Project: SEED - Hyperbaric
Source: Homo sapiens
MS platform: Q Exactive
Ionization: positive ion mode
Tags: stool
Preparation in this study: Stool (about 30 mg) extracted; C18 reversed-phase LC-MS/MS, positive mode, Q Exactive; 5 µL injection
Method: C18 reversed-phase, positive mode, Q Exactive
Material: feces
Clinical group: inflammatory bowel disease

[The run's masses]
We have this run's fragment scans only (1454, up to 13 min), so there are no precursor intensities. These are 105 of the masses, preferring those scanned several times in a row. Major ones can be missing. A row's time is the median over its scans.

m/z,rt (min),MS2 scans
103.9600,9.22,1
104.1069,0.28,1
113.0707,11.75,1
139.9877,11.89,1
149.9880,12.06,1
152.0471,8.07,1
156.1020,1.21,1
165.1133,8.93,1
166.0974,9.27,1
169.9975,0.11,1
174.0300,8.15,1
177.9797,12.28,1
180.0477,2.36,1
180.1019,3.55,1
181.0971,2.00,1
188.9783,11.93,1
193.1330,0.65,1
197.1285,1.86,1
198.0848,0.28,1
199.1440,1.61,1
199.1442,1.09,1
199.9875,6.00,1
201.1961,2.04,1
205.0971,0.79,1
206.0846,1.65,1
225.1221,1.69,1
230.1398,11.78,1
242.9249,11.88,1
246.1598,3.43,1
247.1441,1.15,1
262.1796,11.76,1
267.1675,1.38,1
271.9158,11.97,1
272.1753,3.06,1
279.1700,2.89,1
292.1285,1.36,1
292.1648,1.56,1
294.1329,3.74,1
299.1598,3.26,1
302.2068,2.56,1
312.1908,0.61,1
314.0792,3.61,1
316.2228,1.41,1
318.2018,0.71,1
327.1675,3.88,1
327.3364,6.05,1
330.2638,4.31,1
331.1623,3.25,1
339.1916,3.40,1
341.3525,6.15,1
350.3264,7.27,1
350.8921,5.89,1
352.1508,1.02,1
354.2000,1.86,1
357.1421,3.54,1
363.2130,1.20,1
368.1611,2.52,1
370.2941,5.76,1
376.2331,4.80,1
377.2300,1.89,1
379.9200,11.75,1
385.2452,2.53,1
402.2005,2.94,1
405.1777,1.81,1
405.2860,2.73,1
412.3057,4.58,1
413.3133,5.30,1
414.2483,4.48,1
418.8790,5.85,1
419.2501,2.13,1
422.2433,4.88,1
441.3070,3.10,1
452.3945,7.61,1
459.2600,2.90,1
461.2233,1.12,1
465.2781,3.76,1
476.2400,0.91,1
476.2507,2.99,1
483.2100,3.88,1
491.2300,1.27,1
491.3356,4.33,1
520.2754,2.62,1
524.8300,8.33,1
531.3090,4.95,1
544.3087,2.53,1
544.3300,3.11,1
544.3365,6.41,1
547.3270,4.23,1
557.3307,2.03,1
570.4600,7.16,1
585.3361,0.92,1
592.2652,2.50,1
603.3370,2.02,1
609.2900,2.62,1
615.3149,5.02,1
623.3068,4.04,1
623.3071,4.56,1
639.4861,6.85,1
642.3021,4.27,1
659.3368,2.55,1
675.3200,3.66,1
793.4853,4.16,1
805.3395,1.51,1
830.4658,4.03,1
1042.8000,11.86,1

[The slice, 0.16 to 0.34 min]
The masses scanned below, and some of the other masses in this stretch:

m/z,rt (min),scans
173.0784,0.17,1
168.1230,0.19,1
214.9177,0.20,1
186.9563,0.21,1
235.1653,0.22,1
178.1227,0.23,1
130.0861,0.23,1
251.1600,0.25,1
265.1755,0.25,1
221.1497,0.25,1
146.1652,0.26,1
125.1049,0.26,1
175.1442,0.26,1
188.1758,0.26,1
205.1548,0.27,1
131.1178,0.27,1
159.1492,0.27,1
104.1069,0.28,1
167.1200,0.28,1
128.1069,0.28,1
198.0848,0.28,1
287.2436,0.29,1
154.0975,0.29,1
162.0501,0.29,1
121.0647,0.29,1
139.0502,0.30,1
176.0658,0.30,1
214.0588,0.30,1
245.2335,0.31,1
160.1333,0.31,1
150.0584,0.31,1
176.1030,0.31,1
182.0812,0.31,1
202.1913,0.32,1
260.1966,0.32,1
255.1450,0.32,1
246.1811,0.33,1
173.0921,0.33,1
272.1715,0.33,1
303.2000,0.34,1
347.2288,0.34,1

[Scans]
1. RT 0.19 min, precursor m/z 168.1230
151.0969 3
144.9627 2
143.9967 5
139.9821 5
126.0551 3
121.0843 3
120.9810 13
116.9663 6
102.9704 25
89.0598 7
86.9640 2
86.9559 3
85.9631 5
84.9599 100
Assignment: Likely formula C6H14O4 ([M+NH4]+, ion C6H18NO4+). Some main peaks are unassigned, so the spectrum may be mixed.

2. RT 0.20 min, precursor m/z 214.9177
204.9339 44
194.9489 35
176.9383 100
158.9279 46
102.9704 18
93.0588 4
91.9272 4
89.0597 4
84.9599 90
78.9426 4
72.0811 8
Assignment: Reads as inorganic or metal-containing ion. Confidence 0.80.

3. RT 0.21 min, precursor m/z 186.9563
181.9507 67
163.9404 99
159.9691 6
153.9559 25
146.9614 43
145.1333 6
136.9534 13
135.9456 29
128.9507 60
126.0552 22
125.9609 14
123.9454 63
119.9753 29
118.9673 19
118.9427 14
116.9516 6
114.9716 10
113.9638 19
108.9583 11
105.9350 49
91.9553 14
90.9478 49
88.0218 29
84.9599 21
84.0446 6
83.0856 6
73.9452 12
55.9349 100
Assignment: Reads as inorganic or metal-containing ion. Confidence 0.80.

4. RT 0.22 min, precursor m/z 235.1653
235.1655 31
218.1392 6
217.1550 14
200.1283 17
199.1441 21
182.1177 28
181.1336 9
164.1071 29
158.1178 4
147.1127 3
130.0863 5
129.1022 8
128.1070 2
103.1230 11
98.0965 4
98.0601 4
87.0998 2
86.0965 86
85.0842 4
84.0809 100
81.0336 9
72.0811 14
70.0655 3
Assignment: Likely formula C10H22N2O4 ([M+H]+, ion C10H23N2O4+). Confidence 0.97. Likely class: Organooxygen compounds.
Ranked candidates for C10H22N2O4 [M+H]+: 1-(5-aminopentylamino)-3,4,5-trihydroxypentan-2-one, NCCCCCNCC(=O)C(O)C(O)CO 0.39; NCCCCCNCC1OC(O)C(O)C1O (in silico) 0.03; something else 0.58

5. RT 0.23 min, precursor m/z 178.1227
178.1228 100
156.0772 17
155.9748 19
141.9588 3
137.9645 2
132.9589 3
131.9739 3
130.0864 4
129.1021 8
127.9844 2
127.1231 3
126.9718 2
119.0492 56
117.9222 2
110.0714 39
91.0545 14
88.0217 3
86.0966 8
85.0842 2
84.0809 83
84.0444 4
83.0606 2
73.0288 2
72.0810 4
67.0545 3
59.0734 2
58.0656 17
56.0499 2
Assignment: Likely formula C11H15NO ([M+H]+, ion C11H16NO+). Confidence 0.89.
Ranked candidates for C11H15NO [M+H]+: 1-methyl-2-(phenoxymethyl)azetidine, CN1CCC1COc1ccccc1 0.07; 4-phenoxypiperidine, c1ccc(OC2CCNCC2)cc1 0.05; something else 0.88

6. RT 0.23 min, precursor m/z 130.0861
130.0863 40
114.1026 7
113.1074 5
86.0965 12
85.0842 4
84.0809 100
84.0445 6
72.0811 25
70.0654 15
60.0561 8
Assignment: Composition C6H12NO2+; not identified further. Confidence 1.00. Likely class: Carboxylic acids and derivatives. Possibly formed in the source.

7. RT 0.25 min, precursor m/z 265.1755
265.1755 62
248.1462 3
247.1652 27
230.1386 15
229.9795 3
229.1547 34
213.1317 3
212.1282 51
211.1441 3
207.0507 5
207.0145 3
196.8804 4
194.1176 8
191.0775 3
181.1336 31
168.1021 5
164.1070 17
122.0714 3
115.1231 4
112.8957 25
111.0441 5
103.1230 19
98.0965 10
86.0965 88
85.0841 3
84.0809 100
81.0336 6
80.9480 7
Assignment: Likely formula C11H24N2O5 ([M+H]+, ion C11H25N2O5+). Confidence 0.99. Likely class: Organooxygen compounds.
Ranked candidates for C11H24N2O5 [M+H]+: NCCCCCNCC(=O)C(O)C(O)C(O)CO (in silico) 0.13; NCCCCCNC(C=O)C(O)C(O)C(O)CO (in silico) 0.03; something else 0.84

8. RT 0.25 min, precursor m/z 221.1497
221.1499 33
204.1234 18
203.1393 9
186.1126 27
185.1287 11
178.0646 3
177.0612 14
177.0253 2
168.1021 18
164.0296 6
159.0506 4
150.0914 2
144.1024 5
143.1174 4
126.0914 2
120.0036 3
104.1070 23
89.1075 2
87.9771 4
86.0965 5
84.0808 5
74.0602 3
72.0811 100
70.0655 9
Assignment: Likely formula C9H20N2O4 ([M+H]+, ion C9H21N2O4+). Confidence 0.96. Likely class: Organooxygen compounds.
Ranked candidates for C9H20N2O4 [M+H]+: NCCCCNCC(=O)C(O)C(O)CO (in silico) 0.18; 2-(4-aminobutylamino)oxane-3,4,5-triol, NCCCCNC1OCC(O)C(O)C1O 0.07; something else 0.75

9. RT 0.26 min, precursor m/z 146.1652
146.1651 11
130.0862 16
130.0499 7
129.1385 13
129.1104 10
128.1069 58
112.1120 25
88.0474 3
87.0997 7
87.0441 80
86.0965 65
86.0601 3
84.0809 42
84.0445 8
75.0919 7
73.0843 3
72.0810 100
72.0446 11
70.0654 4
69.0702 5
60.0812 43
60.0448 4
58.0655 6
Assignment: Composition C7H20N3+; not identified further. A better scan would help confirm this.

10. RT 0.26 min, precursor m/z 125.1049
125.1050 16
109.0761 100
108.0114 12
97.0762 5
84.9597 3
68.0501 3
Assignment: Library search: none. No formula scored well.

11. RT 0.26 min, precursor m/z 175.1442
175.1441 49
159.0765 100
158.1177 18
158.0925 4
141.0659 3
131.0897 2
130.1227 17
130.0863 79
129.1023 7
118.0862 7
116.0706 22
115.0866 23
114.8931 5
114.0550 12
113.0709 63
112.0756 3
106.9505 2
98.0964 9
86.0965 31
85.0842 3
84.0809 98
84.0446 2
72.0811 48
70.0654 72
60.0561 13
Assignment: Composition C8H19N2O2+; not identified further. Confidence 0.99.

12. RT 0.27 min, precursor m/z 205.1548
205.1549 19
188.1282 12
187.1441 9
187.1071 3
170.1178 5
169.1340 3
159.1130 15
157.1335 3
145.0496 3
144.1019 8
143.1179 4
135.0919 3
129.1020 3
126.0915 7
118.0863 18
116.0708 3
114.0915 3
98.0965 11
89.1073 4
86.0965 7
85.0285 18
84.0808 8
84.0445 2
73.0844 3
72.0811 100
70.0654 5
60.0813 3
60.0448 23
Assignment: Composition C9H21N2O3+; not identified further. Confidence 0.99.

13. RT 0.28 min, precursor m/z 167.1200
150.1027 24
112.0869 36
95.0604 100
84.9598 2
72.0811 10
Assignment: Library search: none. No formula scored well. By mass alone: 72.0811 C4H10N+.

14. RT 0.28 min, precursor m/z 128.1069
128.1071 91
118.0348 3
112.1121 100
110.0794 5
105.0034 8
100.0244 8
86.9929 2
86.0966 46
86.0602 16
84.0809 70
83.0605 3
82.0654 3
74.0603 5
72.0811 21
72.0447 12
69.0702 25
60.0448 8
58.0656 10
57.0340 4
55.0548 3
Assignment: Composition C7H14NO+; not identified further. Confidence 0.99.

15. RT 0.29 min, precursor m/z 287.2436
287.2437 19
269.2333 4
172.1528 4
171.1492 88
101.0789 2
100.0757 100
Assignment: Likely N1,N12-Diacetylspermine, CC(=O)NCCCNCCCCNCCCNC(C)=O (C14H30N4O2, [M+H]+). Confidence 0.73. Likely class: Carboximidic acids and derivatives.
Ranked candidates for C14H30N4O2 [M+H]+: N1,N12-Diacetylspermine, CC(=O)NCCCNCCCCNCCCNC(C)=O 0.73; something else 0.27

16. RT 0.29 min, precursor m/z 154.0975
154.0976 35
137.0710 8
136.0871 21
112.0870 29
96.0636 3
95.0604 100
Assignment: Tentatively N-Acetylhistamine, CC(=O)NCCc1c[nH]cn1 (C7H11N3O, [M+H]+). Confidence 0.58.
Ranked candidates for C7H11N3O [M+H]+: N-Acetylhistamine, CC(=O)NCCc1c[nH]cn1 0.58; something else 0.42

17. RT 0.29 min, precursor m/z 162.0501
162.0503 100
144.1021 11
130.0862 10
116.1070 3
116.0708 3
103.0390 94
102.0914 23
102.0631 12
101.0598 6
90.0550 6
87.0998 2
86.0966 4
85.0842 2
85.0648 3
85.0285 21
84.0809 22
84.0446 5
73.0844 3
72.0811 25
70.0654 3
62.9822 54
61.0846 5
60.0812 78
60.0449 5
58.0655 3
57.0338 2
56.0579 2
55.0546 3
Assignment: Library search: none. No formula scored well. By mass alone: 90.0550 C3H8NO2+, 84.0446 C4H6NO+, 60.0449 C2H6NO+.

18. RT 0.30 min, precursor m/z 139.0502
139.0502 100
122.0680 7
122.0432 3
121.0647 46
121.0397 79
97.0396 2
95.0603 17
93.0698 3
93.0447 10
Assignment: Likely Urocanic acid, O=C(O)C=Cc1cnc[nH]1 (C6H6N2O2, [M+H]+). Confidence 0.77. Likely class: Azoles.
Ranked candidates for C6H6N2O2 [M+H]+: Urocanic acid, O=C(O)C=Cc1cnc[nH]1 0.77; 2-(1H-pyrimidin-6-ylidene)acetic acid, O=C(O)C=C1C=CN=CN1 0.05; something else 0.18

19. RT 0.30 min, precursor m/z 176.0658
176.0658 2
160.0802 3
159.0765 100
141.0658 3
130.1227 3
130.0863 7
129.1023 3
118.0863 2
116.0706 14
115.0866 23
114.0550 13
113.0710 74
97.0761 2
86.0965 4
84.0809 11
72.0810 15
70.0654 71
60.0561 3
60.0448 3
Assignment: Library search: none. No formula scored well. By mass alone: 113.0710 C5H9N2O+.

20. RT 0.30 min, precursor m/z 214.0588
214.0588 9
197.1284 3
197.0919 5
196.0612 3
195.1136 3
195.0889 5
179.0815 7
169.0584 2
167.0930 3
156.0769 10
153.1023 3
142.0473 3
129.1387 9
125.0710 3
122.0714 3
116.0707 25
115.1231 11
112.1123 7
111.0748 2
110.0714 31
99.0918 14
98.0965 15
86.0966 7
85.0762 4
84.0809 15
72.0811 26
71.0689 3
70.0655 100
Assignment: Best ion formula, uncertain: C6H13KN3O3+. Confidence 0.54. Likely class: Carboxylic acids and derivatives.
Ranked candidates for C6H13N3O3 [M+K]+: Citrulline, NC(=O)NCCCC(N)C(=O)O 0.36; something else 0.64

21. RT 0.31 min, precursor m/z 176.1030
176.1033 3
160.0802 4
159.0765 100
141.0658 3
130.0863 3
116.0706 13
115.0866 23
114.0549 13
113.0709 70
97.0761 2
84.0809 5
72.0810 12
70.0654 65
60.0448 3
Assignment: Neutral formula C6H13N3O3 ([M+H]+); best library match Citrulline, SMILES C(N)(CCCNC(N)=O)C(=O)O. Class: Organic acids and derivatives > Carboxylic acids and derivatives.

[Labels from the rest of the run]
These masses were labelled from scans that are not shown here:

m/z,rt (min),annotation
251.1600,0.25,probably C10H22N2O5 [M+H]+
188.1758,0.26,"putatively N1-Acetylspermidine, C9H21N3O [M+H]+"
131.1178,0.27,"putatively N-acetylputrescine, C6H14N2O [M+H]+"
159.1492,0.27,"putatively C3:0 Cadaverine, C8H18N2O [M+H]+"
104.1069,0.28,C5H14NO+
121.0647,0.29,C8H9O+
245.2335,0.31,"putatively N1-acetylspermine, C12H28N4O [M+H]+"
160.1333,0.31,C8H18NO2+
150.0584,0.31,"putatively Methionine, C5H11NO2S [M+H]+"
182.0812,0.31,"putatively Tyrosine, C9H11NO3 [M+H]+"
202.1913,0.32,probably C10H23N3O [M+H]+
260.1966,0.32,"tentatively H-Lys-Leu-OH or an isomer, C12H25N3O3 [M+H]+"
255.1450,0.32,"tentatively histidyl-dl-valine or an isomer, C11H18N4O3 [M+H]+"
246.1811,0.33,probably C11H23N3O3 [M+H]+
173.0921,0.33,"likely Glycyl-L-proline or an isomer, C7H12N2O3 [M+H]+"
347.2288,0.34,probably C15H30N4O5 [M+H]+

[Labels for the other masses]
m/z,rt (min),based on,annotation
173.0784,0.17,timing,probably [M+Na]+ of the molecule that gives 168.1230 (C6H14O4)
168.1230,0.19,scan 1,probably C6H14O4 [M+NH4]+ (the spectrum may be mixed)
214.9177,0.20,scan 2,probably an inorganic or metal-containing ion
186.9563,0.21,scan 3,probably an inorganic or metal-containing ion
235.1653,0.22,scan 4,probably C10H22N2O4 [M+H]+
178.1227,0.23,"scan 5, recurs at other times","probably C11H15NO [M+H]+ (perhaps background, or a peak's tail)"
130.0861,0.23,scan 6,C6H12NO2+
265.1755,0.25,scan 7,probably C11H24N2O5 [M+H]+
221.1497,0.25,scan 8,probably C9H20N2O4 [M+H]+
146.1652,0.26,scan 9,probably C7H20N3+
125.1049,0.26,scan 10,unknown
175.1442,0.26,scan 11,C8H19N2O2+
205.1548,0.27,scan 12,C9H21N2O3+
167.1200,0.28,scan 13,unknown
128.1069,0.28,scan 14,C7H14NO+
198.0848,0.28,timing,probably [M+Na]+ of the molecule that gives 176.1030 (putatively Citrulline)
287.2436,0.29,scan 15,"likely N1,N12-Diacetylspermine, C14H30N4O2 [M+H]+"
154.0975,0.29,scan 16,"tentatively N-Acetylhistamine, C7H11N3O [M+H]+"
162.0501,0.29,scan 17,unknown
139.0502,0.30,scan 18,"likely Urocanic acid, C6H6N2O2 [M+H]+"
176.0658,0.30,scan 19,unknown
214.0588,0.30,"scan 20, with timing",probably [M+K]+ of the molecule that gives 176.1030 (putatively Citrulline)
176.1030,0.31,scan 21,"putatively Citrulline, C6H13N3O3 [M+H]+"
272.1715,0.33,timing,probably [M+NH4]+ of the molecule that gives 255.1450 (tentatively histidyl-dl-valine or an isomer)
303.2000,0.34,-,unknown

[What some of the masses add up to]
- At 0.19 min, 2 masses probably come from one molecule, C6H14O4: 168.1230 [M+NH4]+ and 173.0784 [M+Na]+.
- At 0.31 min, 3 masses probably come from one molecule, putatively Citrulline (C6H13N3O3): 176.1030 [M+H]+, 198.0848 [M+Na]+ and 214.0588 [M+K]+.
- At 0.32 min, 2 masses probably come from one molecule, tentatively histidyl-dl-valine or an isomer (C11H18N4O3): 255.1450 [M+H]+ and 272.1715 [M+NH4]+.